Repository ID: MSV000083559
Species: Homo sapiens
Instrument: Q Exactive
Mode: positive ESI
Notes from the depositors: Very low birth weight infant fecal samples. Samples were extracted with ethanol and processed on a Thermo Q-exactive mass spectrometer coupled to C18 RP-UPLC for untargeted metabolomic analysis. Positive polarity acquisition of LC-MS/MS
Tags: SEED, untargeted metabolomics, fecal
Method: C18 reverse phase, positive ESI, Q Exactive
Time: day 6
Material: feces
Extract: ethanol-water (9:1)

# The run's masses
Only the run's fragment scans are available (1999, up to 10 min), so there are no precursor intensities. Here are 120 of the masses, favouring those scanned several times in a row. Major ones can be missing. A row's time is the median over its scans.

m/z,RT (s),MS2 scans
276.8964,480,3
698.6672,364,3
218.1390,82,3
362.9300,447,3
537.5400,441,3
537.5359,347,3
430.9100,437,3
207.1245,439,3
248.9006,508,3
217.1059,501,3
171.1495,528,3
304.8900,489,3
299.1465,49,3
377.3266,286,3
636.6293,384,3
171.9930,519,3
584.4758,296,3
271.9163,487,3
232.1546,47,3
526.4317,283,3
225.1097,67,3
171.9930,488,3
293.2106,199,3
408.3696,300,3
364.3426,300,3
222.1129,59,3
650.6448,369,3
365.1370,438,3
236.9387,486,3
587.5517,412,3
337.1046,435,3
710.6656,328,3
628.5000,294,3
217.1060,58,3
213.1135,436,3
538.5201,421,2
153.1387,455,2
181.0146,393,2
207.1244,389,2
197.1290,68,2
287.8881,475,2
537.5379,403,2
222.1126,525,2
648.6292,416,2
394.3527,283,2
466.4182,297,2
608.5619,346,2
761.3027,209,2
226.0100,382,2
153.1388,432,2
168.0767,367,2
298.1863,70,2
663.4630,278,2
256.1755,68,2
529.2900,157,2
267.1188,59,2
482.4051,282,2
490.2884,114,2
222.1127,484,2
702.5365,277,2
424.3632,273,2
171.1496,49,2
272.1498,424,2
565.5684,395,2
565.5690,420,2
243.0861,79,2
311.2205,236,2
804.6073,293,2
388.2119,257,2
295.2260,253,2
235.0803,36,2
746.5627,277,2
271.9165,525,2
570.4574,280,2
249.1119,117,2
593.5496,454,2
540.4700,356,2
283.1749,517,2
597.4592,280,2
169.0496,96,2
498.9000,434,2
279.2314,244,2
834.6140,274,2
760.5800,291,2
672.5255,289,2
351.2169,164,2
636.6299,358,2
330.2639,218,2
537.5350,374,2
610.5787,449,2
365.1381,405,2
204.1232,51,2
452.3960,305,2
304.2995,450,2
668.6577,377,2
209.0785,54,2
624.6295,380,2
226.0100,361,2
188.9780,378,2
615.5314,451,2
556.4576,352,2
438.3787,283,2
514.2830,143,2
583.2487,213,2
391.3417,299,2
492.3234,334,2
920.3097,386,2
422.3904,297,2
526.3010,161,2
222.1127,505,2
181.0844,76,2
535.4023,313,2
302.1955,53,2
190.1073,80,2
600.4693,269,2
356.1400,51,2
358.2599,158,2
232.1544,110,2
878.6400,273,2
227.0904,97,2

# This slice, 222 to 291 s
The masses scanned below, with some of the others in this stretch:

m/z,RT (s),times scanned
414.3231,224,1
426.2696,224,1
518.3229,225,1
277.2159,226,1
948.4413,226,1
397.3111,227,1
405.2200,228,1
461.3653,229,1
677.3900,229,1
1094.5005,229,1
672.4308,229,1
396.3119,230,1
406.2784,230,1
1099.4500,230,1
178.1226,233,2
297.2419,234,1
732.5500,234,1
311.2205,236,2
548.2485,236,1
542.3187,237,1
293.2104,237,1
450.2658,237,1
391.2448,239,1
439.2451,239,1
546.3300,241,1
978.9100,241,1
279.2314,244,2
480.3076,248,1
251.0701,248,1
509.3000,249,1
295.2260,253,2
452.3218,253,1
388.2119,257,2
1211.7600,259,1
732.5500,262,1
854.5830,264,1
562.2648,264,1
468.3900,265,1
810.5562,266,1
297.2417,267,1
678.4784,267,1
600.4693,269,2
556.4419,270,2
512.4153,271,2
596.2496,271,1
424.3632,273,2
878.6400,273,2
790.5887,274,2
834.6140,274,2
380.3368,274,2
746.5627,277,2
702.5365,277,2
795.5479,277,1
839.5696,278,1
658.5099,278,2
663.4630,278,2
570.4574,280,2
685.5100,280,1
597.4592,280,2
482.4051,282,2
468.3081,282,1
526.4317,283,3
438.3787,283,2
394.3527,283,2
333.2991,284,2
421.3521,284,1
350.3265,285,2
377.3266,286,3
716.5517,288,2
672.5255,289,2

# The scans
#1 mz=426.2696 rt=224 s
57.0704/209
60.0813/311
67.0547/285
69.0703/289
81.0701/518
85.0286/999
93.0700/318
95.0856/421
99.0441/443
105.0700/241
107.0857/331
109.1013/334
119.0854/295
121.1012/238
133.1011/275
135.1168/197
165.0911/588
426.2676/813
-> Candidate ion formulas, none certain: C19H40NO9+ 0.60; C23H40NO4S+ 0.08. Under C19H40NO9+: assigned ions: 165.0911 C10H13O2+, 135.1168 C10H15+, 133.1011 C10H13+, 121.1012 C9H13+, 119.0854 C9H11+, 109.1013 C8H13+, 107.0857 C8H11+, 105.0700 C8H9+, 99.0441 C5H7O2+, 95.0856 C7H11+, 93.0700 C7H9+, 85.0286 C4H5O2+, 81.0701 C6H9+, 69.0703 C5H9+, 67.0547 C5H7+, 57.0704 C4H9+. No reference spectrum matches.

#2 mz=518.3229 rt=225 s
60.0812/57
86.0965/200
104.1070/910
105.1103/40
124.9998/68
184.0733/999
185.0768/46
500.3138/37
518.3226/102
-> [M+H]+ of LPC 18:3, C26H48NO7P (rule-based lipid annotation).
Fragment ions:
m/z 518.3226 C26H49NO7P+ (precursor)
m/z 184.0733 C5H15NO4P+
m/z 124.9998 C2H6O4P+
m/z 104.1070 C5H14NO+
m/z 86.0965 C5H12N+
m/z 60.0812 C3H10N+

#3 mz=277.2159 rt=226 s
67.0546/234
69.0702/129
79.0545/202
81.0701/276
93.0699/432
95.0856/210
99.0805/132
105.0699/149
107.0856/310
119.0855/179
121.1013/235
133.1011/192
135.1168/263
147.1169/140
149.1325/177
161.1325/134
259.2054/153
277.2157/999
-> The ion is C18H29O2+. (p = 1.00).
Fragment ions:
m/z 277.2157 C18H29O2+ (precursor)
m/z 259.2054 C18H27O+ (H2O lost)
m/z 161.1325 C12H17+ (C6H12O2 lost)
m/z 149.1325 C11H17+ (C7H12O2 lost)
m/z 147.1169 C11H15+ (C7H14O2 lost)
m/z 135.1168 C10H15+ (C8H14O2 lost)
m/z 133.1011 C10H13+ (C8H16O2 lost)
m/z 121.1013 C9H13+ (C9H16O2 lost)
m/z 119.0855 C9H11+ (C9H18O2 lost)
m/z 107.0856 C8H11+ (C10H18O2 lost)
m/z 105.0699 C8H9+ (C10H20O2 lost)
m/z 99.0805 C6H11O+ (C12H18O lost)
m/z 95.0856 C7H11+ (C11H18O2 lost)
m/z 93.0699 C7H9+ (C11H20O2 lost)
m/z 81.0701 C6H9+ (C12H20O2 lost)
m/z 79.0545 C6H7+ (C12H22O2 lost)
m/z 69.0702 C5H9+
m/z 67.0546 C5H7+

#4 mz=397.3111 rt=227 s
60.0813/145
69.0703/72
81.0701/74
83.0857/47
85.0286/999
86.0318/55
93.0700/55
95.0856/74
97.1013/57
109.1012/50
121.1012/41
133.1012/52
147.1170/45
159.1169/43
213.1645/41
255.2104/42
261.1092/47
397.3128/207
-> The ion is C27H41O2+. (p = 0.91).
Fragment ions:
m/z 397.3128 C27H41O2+ (precursor)
m/z 255.2104 C19H27+ (C8H14O2 lost)
m/z 213.1645 C16H21+ (C11H20O2 lost)
m/z 159.1169 C12H15+
m/z 147.1170 C11H15+
m/z 133.1012 C10H13+
m/z 121.1012 C9H13+
m/z 109.1012 C8H13+
m/z 97.1013 C7H13+
m/z 95.0856 C7H11+
m/z 93.0700 C7H9+
m/z 85.0286 C4H5O2+
m/z 83.0857 C6H11+
m/z 81.0701 C6H9+
m/z 69.0703 C5H9+

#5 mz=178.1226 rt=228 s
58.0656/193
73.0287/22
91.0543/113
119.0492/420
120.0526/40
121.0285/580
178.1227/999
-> The ion is C11H16NO+. (p = 1.00).
Ranked candidates for C11H16NO [M]+:
trimethyl(phenacyl)azanium, C[N+](C)(C)CC(=O)c1ccccc1 (38%)
(2-formylphenyl)methyl-trimethylazanium, C[N+](C)(C)Cc1ccccc1C=O (6%)
(3-formylphenyl)methyl-trimethylazanium, C[N+](C)(C)Cc1cccc(C=O)c1 (5%)
other (51%)
Fragment ions:
m/z 178.1227 C11H16NO+ (precursor)
m/z 119.0492 C8H7O+ (C3H9N lost)
m/z 91.0543 C7H7+ (C4H9NO lost)
m/z 58.0656 C3H8N+ (C8H8O lost)

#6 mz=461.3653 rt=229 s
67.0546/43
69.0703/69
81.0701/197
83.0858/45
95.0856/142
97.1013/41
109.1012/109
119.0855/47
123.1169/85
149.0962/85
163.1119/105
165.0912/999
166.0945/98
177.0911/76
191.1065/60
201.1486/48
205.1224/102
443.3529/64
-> Tentatively 13'-carboxy-alpha-tocopherol, Cc1c(C)c2c(c(C)c1O)CCC(C)(CCCC(C)CCCC(C)CCCC(C)C(=O)O)O2 or a related isomer (C29H48O4, [M+H]+). (p = 0.54). Likely class: Prenol lipids.
Fragment ions:
m/z 443.3529 C29H47O3+ (H2O lost)
m/z 205.1224 C13H17O2+
m/z 201.1486 C11H21O3+
m/z 191.1065 C12H15O2+
m/z 177.0911 C11H13O2+
m/z 165.0912 C10H13O2+
m/z 163.1119 C11H15O+
m/z 149.0962 C10H13O+
m/z 123.1169 C9H15+
m/z 119.0855 C9H11+
m/z 109.1012 C8H13+
m/z 97.1013 C7H13+
m/z 95.0856 C7H11+
m/z 83.0858 C6H11+
m/z 81.0701 C6H9+
m/z 69.0703 C5H9+
m/z 67.0546 C5H7+

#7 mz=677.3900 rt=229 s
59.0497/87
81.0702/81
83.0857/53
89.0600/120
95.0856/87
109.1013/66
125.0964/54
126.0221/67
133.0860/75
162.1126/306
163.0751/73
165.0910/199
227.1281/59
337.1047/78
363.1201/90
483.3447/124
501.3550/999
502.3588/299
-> Likely formula C35H58O11 ([M+Na]+, ion C35H58NaO11+). Another ion of the same compound would help confirm this. (p = 0.87).
Fragment ions:
m/z 501.3550 C29H50NaO5+ (C6H8O6 lost)
m/z 227.1281 C12H19O4+
m/z 165.0910 C10H13O2+
m/z 163.0751 C10H11O2+
m/z 133.0860 C6H13O3+
m/z 125.0964 C8H13O+
m/z 109.1013 C8H13+
m/z 95.0856 C7H11+
m/z 89.0600 C4H9O2+
m/z 83.0857 C6H11+
m/z 81.0702 C6H9+
m/z 59.0497 C3H7O+

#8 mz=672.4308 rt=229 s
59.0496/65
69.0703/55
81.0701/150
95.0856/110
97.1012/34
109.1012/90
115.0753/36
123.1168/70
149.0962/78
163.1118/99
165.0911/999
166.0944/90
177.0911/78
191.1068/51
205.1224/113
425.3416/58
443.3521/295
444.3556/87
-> Likely formula C35H58O11 ([M+NH4]+, ion C35H62NO11+). (p = 0.96). Likely class: Prenol lipids.
Fragment ions:
m/z 443.3521 C29H47O3+
m/z 205.1224 C13H17O2+
m/z 191.1068 C12H15O2+
m/z 177.0911 C11H13O2+
m/z 165.0911 C10H13O2+
m/z 163.1118 C11H15O+
m/z 149.0962 C10H13O+
m/z 123.1168 C9H15+
m/z 109.1012 C8H13+
m/z 95.0856 C7H11+
m/z 81.0701 C6H9+
m/z 69.0703 C5H9+
m/z 59.0496 C3H7O+

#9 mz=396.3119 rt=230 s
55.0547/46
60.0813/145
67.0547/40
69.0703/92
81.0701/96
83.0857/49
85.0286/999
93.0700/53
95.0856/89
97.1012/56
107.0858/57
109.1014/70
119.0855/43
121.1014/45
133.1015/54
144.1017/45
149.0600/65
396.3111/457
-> The ion is C23H42NO4+. (p = 1.00). Likely class: Fatty Acyls.
Fragment ions:
m/z 396.3111 C23H42NO4+ (precursor)
m/z 149.0600 C9H9O2+
m/z 144.1017 C7H14NO2+
m/z 133.1015 C10H13+
m/z 121.1014 C9H13+
m/z 119.0855 C9H11+
m/z 109.1014 C8H13+
m/z 107.0858 C8H11+
m/z 97.1012 C7H13+
m/z 95.0856 C7H11+
m/z 93.0700 C7H9+
m/z 85.0286 C4H5O2+
m/z 83.0857 C6H11+
m/z 81.0701 C6H9+
m/z 69.0703 C5H9+
m/z 67.0547 C5H7+
m/z 60.0813 C3H10N+
m/z 55.0547 C4H7+

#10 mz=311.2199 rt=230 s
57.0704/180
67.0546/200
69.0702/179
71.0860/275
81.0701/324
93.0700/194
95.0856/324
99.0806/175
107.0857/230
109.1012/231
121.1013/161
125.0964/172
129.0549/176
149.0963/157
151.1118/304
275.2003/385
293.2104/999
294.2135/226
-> The ion is C18H31O4+. (p = 1.00).
Fragment ions:
m/z 293.2104 C18H29O3+ (H2O lost)
m/z 275.2003 C18H27O2+ (2 H2O lost)
m/z 151.1118 C10H15O+ (C8H16O3 lost)
m/z 149.0963 C10H13O+ (C8H18O3 lost)
m/z 129.0549 C6H9O3+ (C12H22O lost)
m/z 125.0964 C8H13O+ (C10H18O3 lost)
m/z 121.1013 C9H13+ (C9H18O4 lost)
m/z 109.1012 C8H13+
m/z 107.0857 C8H11+
m/z 99.0806 C6H11O+
m/z 95.0856 C7H11+
m/z 93.0700 C7H9+
m/z 81.0701 C6H9+
m/z 71.0860 C5H11+
m/z 69.0702 C5H9+
m/z 67.0546 C5H7+
m/z 57.0704 C4H9+

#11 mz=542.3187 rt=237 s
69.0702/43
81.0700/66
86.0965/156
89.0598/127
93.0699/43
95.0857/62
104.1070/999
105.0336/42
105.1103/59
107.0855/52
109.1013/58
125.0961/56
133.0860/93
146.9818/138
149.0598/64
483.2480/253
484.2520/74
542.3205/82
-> Level 4: C26H50NO7P | [M+Na]+.
Fragment ions:
m/z 542.3205 C26H50NNaO7P+ (precursor)
m/z 483.2480 C23H41NaO7P+ (C3H9N lost)
m/z 149.0598 C9H9O2+
m/z 146.9818 C2H5NaO4P+
m/z 125.0961 C8H13O+
m/z 109.1013 C8H13+
m/z 107.0855 C8H11+
m/z 105.0336 C7H5O+
m/z 104.1070 C5H14NO+
m/z 95.0857 C7H11+
m/z 93.0699 C7H9+
m/z 86.0965 C5H12N+
m/z 81.0700 C6H9+
m/z 69.0702 C5H9+

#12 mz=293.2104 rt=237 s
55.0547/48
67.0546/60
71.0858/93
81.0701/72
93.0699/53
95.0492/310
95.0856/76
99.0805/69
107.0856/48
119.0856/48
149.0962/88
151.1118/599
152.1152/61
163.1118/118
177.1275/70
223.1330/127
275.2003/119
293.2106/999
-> The ion is C18H29O3+. (p = 1.00).
Fragment ions:
m/z 293.2106 C18H29O3+ (precursor)
m/z 275.2003 C18H27O2+ (H2O lost)
m/z 223.1330 C13H19O3+ (C5H10 lost)
m/z 177.1275 C12H17O+ (C6H12O2 lost)
m/z 163.1118 C11H15O+ (C7H14O2 lost)
m/z 151.1118 C10H15O+ (C8H14O2 lost)
m/z 149.0962 C10H13O+ (C8H16O2 lost)
m/z 119.0856 C9H11+ (C9H18O3 lost)
m/z 107.0856 C8H11+ (C10H18O3 lost)
m/z 99.0805 C6H11O+ (C12H18O2 lost)
m/z 95.0856 C7H11+ (C11H18O3 lost)
m/z 95.0492 C6H7O+ (C12H22O2 lost)
m/z 93.0699 C7H9+
m/z 81.0701 C6H9+
m/z 71.0858 C5H11+
m/z 67.0546 C5H7+
m/z 55.0547 C4H7+

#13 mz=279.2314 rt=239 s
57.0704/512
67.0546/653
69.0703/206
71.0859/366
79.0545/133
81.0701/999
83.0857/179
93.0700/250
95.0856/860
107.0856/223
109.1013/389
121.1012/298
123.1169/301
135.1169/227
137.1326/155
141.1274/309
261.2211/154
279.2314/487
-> The ion is C18H31O2+. (p = 1.00). Likely class: Fatty Acyls.
Fragment ions:
m/z 279.2314 C18H31O2+ (precursor)
m/z 261.2211 C18H29O+ (H2O lost)
m/z 141.1274 C9H17O+ (C9H14O lost)
m/z 137.1326 C10H17+ (C8H14O2 lost)
m/z 135.1169 C10H15+ (C8H16O2 lost)
m/z 123.1169 C9H15+ (C9H16O2 lost)
m/z 121.1012 C9H13+ (C9H18O2 lost)
m/z 109.1013 C8H13+ (C10H18O2 lost)
m/z 107.0856 C8H11+ (C10H20O2 lost)
m/z 95.0856 C7H11+ (C11H20O2 lost)
m/z 93.0700 C7H9+ (C11H22O2 lost)
m/z 83.0857 C6H11+ (C12H20O2 lost)
m/z 81.0701 C6H9+ (C12H22O2 lost)
m/z 79.0545 C6H7+
m/z 71.0859 C5H11+
m/z 69.0703 C5H9+
m/z 67.0546 C5H7+
m/z 57.0704 C4H9+

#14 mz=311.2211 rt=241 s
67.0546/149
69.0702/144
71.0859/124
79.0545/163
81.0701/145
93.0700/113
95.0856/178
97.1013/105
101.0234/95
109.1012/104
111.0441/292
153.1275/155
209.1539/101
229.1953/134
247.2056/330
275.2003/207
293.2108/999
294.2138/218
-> The ion is C18H31O4+. (p = 1.00).
Fragment ions:
m/z 293.2108 C18H29O3+ (H2O lost)
m/z 275.2003 C18H27O2+ (2 H2O lost)
m/z 247.2056 C17H27O+ (CH2O2 + H2O lost)
m/z 229.1953 C17H25+
m/z 209.1539 C13H21O2+ (C5H10O2 lost)
m/z 153.1275 C10H17O+ (C8H14O3 lost)
m/z 111.0441 C6H7O2+
m/z 109.1012 C8H13+
m/z 101.0234 C4H5O3+
m/z 97.1013 C7H13+
m/z 95.0856 C7H11+
m/z 93.0700 C7H9+
m/z 81.0701 C6H9+
m/z 79.0545 C6H7+
m/z 71.0859 C5H11+
m/z 69.0702 C5H9+
m/z 67.0546 C5H7+

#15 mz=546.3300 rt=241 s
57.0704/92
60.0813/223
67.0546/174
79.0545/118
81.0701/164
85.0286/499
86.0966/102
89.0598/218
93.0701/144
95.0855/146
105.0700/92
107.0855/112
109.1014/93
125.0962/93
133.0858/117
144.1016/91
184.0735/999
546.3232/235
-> Low-mass fragments fit 125.0962 C8H13O+, 109.1014 C8H13+, 107.0855 C8H11+, 105.0700 C8H9+, 95.0855 C7H11+, 93.0701 C7H9+, 89.0598 C4H9O2+, 86.0966 C5H12N+, 85.0286 C4H5O2+, 81.0701 C6H9+, 79.0545 C6H7+, 67.0546 C5H7+, 60.0813 C3H10N+, 57.0704 C4H9+. No confident formula. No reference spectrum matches.

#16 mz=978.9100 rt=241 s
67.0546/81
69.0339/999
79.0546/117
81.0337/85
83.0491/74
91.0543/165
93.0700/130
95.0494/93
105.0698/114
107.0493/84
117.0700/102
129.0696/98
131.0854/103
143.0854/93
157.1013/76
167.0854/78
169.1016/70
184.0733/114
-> Low-mass fragments fit 169.1016 C13H13+, 157.1013 C12H13+, 143.0854 C11H11+, 131.0854 C10H11+, 129.0696 C10H9+, 117.0700 C9H9+, 107.0493 C7H7O+, 105.0698 C8H9+, 95.0494 C6H7O+, 93.0700 C7H9+, 91.0543 C7H7+, 81.0337 C5H5O+, 79.0546 C6H7+, 69.0339 C4H5O+, 67.0546 C5H7+. No confident formula. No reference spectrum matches.

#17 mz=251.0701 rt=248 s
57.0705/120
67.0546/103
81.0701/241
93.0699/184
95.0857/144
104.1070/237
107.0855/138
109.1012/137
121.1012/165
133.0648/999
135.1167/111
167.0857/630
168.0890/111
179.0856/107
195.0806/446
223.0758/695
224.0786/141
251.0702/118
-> Likely formula C16H10O3 ([M+H]+, ion C16H11O3+).

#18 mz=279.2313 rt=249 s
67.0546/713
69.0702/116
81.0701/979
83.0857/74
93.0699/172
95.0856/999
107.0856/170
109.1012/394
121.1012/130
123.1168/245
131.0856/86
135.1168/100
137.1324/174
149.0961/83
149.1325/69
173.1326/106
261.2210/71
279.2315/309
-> The ion is C18H31O2+. (p = 1.00). Likely class: Fatty Acyls.
Fragment ions:
m/z 279.2315 C18H31O2+ (precursor)
m/z 261.2210 C18H29O+ (H2O lost)
m/z 149.1325 C11H17+ (C7H14O2 lost)
m/z 149.0961 C10H13O+ (C8H18O lost)
m/z 137.1324 C10H17+ (C8H14O2 lost)
m/z 135.1168 C10H15+ (C8H16O2 lost)
m/z 131.0856 C10H11+
m/z 123.1168 C9H15+ (C9H16O2 lost)
m/z 121.1012 C9H13+ (C9H18O2 lost)
m/z 109.1012 C8H13+ (C10H18O2 lost)
m/z 107.0856 C8H11+ (C10H20O2 lost)
m/z 95.0856 C7H11+ (C11H20O2 lost)
m/z 93.0699 C7H9+ (C11H22O2 lost)
m/z 83.0857 C6H11+ (C12H20O2 lost)
m/z 81.0701 C6H9+ (C12H22O2 lost)
m/z 69.0702 C5H9+
m/z 67.0546 C5H7+

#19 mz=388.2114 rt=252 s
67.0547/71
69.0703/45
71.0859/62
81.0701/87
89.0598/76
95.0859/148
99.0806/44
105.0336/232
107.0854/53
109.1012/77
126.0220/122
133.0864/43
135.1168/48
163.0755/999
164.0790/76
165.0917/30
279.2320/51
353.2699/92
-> The ion is C22H30NO5+. (p = 0.98).
Fragment ions:
m/z 163.0755 C10H11O2+
m/z 135.1168 C10H15+
m/z 109.1012 C8H13+
m/z 107.0854 C8H11+
m/z 105.0336 C7H5O+
m/z 99.0806 C6H11O+
m/z 95.0859 C7H11+
m/z 81.0701 C6H9+
m/z 71.0859 C5H11+
m/z 69.0703 C5H9+
m/z 67.0547 C5H7+

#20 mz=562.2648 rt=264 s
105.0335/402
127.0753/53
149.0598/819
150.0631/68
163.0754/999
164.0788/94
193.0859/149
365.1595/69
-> Likely formula C29H36O10 ([M+NH4]+, ion C29H40NO10+). (p = 0.90). Likely class: Benzene and substituted derivatives.
Fragment ions:
m/z 365.1595 C19H25O7+ (C10H15NO3 lost)
m/z 193.0859 C11H13O3+
m/z 163.0754 C10H11O2+
m/z 149.0598 C9H9O2+
m/z 127.0753 C7H11O2+
m/z 105.0335 C7H5O+

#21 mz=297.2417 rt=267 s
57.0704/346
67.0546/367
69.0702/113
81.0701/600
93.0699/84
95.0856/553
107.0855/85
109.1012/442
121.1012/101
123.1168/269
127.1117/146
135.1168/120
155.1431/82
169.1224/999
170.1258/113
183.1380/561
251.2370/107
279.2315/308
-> The ion is C18H33O3+. (p = 1.00).
Fragment ions:
m/z 279.2315 C18H31O2+ (H2O lost)
m/z 251.2370 C17H31O+ (CH2O2 lost)
m/z 183.1380 C11H19O2+ (C7H14O lost)
m/z 169.1224 C10H17O2+ (C8H16O lost)
m/z 155.1431 C10H19O+ (C8H14O2 lost)
m/z 135.1168 C10H15+ (C8H18O3 lost)
m/z 127.1117 C8H15O+ (C10H18O2 lost)
m/z 123.1168 C9H15+ (C9H18O3 lost)
m/z 121.1012 C9H13+ (C9H20O3 lost)
m/z 109.1012 C8H13+ (C10H20O3 lost)
m/z 107.0855 C8H11+ (C10H22O3 lost)
m/z 95.0856 C7H11+
m/z 93.0699 C7H9+
m/z 81.0701 C6H9+
m/z 69.0702 C5H9+
m/z 67.0546 C5H7+
m/z 57.0704 C4H9+

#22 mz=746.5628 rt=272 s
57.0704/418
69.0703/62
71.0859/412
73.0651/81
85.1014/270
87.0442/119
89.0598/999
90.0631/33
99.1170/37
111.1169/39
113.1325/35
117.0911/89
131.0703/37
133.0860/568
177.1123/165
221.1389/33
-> Likely formula C37H76O13 ([M+NH4]+, ion C37H80NO13+). (p = 0.98). Likely class: Organooxygen compounds.
Fragment ions:
m/z 177.1123 C8H17O4+
m/z 133.0860 C6H13O3+
m/z 117.0911 C6H13O2+
m/z 89.0598 C4H9O2+
m/z 87.0442 C4H7O2+
m/z 85.1014 C6H13+
m/z 73.0651 C4H9O+
m/z 71.0859 C5H11+
m/z 69.0703 C5H9+
m/z 57.0704 C4H9+

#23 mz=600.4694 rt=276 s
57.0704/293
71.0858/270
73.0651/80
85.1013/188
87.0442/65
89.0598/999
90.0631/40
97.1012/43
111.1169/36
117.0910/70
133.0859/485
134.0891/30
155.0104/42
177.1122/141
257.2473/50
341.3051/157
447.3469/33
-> Polidocanol, C30H62O10, [M+NH4]+, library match (level 2). SMILES C(CCCCCC)CCCCCOCCOCCOCCOCCOCCOCCOCCOCCOCCO Chain isomers are possible. (Organic oxygen compounds > Organooxygen compounds).
Fragment ions:
m/z 257.2473 C16H33O2+
m/z 177.1122 C8H17O4+
m/z 133.0859 C6H13O3+
m/z 117.0910 C6H13O2+
m/z 111.1169 C8H15+
m/z 97.1012 C7H13+
m/z 89.0598 C4H9O2+
m/z 87.0442 C4H7O2+
m/z 85.1013 C6H13+
m/z 73.0651 C4H9O+
m/z 71.0858 C5H11+
m/z 57.0704 C4H9+

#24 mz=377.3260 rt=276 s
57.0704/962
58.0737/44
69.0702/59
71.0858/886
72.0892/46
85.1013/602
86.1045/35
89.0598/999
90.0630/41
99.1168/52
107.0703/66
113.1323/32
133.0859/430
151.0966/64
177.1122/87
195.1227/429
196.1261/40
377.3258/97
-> Tentatively 2-[2-[2-(2-tridecoxyethoxy)ethoxy]ethoxy]ethanol, CCCCCCCCCCCCCOCCOCCOCCOCCO or a related isomer (C21H44O5, [M+H]+). (p = 0.58). Likely class: Organooxygen compounds.
Fragment ions:
m/z 377.3258 C21H45O5+ (precursor)
m/z 195.1227 C8H19O5+ (C13H26 lost)
m/z 151.0966 C6H15O4+
m/z 107.0703 C4H11O3+
m/z 99.1168 C7H15+
m/z 85.1013 C6H13+
m/z 71.0858 C5H11+
m/z 69.0702 C5H9+
m/z 57.0704 C4H9+

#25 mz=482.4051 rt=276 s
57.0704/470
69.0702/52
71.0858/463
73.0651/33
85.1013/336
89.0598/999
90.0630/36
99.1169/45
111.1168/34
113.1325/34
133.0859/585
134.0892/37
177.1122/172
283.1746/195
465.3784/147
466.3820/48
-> Likely formula C25H52O7 ([M+NH4]+, ion C25H56NO7+). (p = 1.00). Likely class: Organooxygen compounds.
Fragment ions:
m/z 465.3784 C25H53O7+ (NH3 lost)
m/z 283.1746 C12H27O7+ (C13H29N lost)
m/z 99.1169 C7H15+
m/z 85.1013 C6H13+
m/z 71.0858 C5H11+
m/z 69.0702 C5H9+
m/z 57.0704 C4H9+

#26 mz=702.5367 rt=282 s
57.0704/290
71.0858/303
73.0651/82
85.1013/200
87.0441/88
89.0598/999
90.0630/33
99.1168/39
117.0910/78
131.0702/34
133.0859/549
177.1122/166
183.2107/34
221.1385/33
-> Likely formula C35H72O12 ([M+NH4]+, ion C35H76NO12+). (p = 0.96). Likely class: Organooxygen compounds.
Fragment ions:
m/z 177.1122 C8H17O4+
m/z 133.0859 C6H13O3+
m/z 117.0910 C6H13O2+
m/z 89.0598 C4H9O2+
m/z 87.0441 C4H7O2+
m/z 85.1013 C6H13+
m/z 73.0651 C4H9O+
m/z 71.0858 C5H11+
m/z 57.0704 C4H9+

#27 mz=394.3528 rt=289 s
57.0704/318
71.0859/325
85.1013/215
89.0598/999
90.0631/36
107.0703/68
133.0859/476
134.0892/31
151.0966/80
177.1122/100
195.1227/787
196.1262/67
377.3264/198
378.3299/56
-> This mass peaks at the same time as that of scan 24, and together they fit one molecule, C21H44O5, as [M+H]+ there and [M+NH4]+ here. The ion is then C21H48NO5+.
Fragment ions:
m/z 377.3264 C21H45O5+ (NH3 lost)
m/z 195.1227 C8H19O5+ (C13H29N lost)
m/z 151.0966 C6H15O4+
m/z 107.0703 C4H11O3+
m/z 85.1013 C6H13+
m/z 71.0859 C5H11+
m/z 57.0704 C4H9+

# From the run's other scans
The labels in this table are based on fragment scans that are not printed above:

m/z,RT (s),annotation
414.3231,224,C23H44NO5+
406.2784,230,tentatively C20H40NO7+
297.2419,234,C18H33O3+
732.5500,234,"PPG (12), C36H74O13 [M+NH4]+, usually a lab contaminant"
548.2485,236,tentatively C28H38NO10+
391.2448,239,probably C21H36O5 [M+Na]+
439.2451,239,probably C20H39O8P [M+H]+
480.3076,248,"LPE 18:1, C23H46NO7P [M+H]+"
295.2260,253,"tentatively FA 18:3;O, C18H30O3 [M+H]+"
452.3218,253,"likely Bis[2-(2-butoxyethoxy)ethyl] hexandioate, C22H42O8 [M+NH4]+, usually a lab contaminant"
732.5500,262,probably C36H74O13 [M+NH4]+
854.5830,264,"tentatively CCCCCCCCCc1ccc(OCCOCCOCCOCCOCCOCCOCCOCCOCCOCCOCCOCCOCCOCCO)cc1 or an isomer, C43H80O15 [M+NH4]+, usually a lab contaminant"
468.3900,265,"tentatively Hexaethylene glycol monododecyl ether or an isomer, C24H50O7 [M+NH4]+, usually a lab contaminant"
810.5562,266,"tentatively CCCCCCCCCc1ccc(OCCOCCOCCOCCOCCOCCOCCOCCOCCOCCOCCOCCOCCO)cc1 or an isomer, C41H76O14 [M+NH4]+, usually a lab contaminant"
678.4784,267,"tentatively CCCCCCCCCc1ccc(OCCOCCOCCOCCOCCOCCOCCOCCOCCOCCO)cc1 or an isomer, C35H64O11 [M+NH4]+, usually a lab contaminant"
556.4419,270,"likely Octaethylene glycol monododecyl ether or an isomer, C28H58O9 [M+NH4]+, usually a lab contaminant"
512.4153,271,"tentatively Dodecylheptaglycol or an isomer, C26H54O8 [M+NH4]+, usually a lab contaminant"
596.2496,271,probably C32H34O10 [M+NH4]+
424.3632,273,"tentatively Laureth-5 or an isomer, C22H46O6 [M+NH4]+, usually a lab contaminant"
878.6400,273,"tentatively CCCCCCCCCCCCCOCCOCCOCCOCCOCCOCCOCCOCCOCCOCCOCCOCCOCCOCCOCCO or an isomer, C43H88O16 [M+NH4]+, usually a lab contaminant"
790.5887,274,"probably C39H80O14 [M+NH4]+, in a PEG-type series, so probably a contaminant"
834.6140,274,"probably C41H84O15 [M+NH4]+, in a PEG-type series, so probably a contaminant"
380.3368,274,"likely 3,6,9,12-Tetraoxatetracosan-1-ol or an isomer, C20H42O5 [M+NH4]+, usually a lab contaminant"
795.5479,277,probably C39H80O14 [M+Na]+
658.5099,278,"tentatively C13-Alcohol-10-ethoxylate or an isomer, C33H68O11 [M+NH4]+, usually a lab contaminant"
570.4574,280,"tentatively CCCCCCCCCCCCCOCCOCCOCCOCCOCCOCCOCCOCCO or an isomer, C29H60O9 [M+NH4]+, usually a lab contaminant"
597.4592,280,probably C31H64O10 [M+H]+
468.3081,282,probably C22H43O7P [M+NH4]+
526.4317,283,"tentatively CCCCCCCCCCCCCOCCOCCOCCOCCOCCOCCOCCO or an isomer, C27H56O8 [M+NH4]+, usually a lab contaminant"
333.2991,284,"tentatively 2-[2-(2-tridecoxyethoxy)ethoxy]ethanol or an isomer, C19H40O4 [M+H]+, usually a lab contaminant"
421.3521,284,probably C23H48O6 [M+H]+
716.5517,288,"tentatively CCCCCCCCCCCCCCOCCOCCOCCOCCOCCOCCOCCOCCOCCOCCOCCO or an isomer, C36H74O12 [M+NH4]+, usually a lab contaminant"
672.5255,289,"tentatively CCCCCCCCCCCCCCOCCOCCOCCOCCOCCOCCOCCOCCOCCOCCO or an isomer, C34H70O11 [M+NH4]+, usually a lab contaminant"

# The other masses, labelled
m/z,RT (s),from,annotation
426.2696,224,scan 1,not assigned
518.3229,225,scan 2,"LPC 18:3, C26H48NO7P [M+H]+"
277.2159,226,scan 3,C18H29O2+
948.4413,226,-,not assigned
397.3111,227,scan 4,C27H41O2+
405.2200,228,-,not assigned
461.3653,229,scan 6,"tentatively 13'-carboxy-alpha-tocopherol or an isomer, C29H48O4 [M+H]+"
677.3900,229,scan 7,probably C35H58O11 [M+Na]+
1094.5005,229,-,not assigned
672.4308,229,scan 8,probably C35H58O11 [M+NH4]+
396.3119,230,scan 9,C23H42NO4+
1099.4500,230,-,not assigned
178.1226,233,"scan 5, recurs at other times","C11H16NO+ (perhaps background, or a peak's tail)"
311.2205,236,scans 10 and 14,C18H31O4+
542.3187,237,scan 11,probably C26H50NO7P [M+Na]+
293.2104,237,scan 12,C18H29O3+
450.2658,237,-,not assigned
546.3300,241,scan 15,not assigned
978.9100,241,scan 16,not assigned
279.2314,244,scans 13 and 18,C18H31O2+
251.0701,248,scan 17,probably C16H10O3 [M+H]+
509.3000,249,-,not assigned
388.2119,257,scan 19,C22H30NO5+
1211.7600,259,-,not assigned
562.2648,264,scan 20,probably C29H36O10 [M+NH4]+
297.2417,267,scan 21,C18H33O3+
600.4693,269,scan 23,"putatively Polidocanol or an isomer, C30H62O10 [M+NH4]+, usually a lab contaminant"
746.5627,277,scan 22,"probably C37H76O13 [M+NH4]+, in a PEG-type series, so probably a contaminant"
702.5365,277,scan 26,"probably C35H72O12 [M+NH4]+, in a PEG-type series, so probably a contaminant"
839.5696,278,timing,"probably [M+Na]+ of the molecule that gives 834.6140 (C41H84O15), in a PEG-type series, so probably a contaminant"
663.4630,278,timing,"probably [M+Na]+ of the molecule that gives 658.5099 (tentatively C13-Alcohol-10-ethoxylate or an isomer), usually a lab contaminant"
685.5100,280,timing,"probably [M+H]+ of the molecule that gives 702.5365 (C35H72O12), in a PEG-type series, so probably a contaminant"
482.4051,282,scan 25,"probably C25H52O7 [M+NH4]+, in a PEG-type series, so probably a contaminant"
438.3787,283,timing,probably [M+NH4]+ of the molecule that gives 421.3521 (C23H48O6)
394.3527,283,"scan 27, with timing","probably [M+NH4]+ of the molecule that gives 377.3266 (C21H44O5), usually a lab contaminant"
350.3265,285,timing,"probably [M+NH4]+ of the molecule that gives 333.2991 (tentatively 2-[2-(2-tridecoxyethoxy)ethoxy]ethanol or an isomer), usually a lab contaminant"
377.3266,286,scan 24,"tentatively 2-[2-[2-(2-tridecoxyethoxy)ethoxy]ethoxy]ethanol or an isomer, C21H44O5 [M+H]+, usually a lab contaminant"

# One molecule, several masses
- At 274 s, 2 masses probably come from one molecule, C41H84O15, in a PEG-type series, so probably a contaminant: 834.6140 [M+NH4]+ and 839.5696 [M+Na]+.
- At 277 s, 2 masses probably come from one molecule, C35H72O12, in a PEG-type series, so probably a contaminant: 702.5365 [M+NH4]+ and 685.5100 [M+H]+.
- At 278 s, 2 masses probably come from one molecule, tentatively C13-Alcohol-10-ethoxylate or an isomer (C33H68O11), usually a lab contaminant: 658.5099 [M+NH4]+ and 663.4630 [M+Na]+.
- At 284 s, 2 masses probably come from one molecule, tentatively 2-[2-(2-tridecoxyethoxy)ethoxy]ethanol or an isomer (C19H40O4), usually a lab contaminant: 333.2991 [M+H]+ and 350.3265 [M+NH4]+.
- At 284 s, 2 masses probably come from one molecule, C23H48O6: 421.3521 [M+H]+ and 438.3787 [M+NH4]+.
- At 286 s, 2 masses probably come from one molecule, tentatively 2-[2-[2-(2-tridecoxyethoxy)ethoxy]ethoxy]ethanol or an isomer (C21H44O5), usually a lab contaminant: 377.3266 [M+H]+ and 394.3527 [M+NH4]+.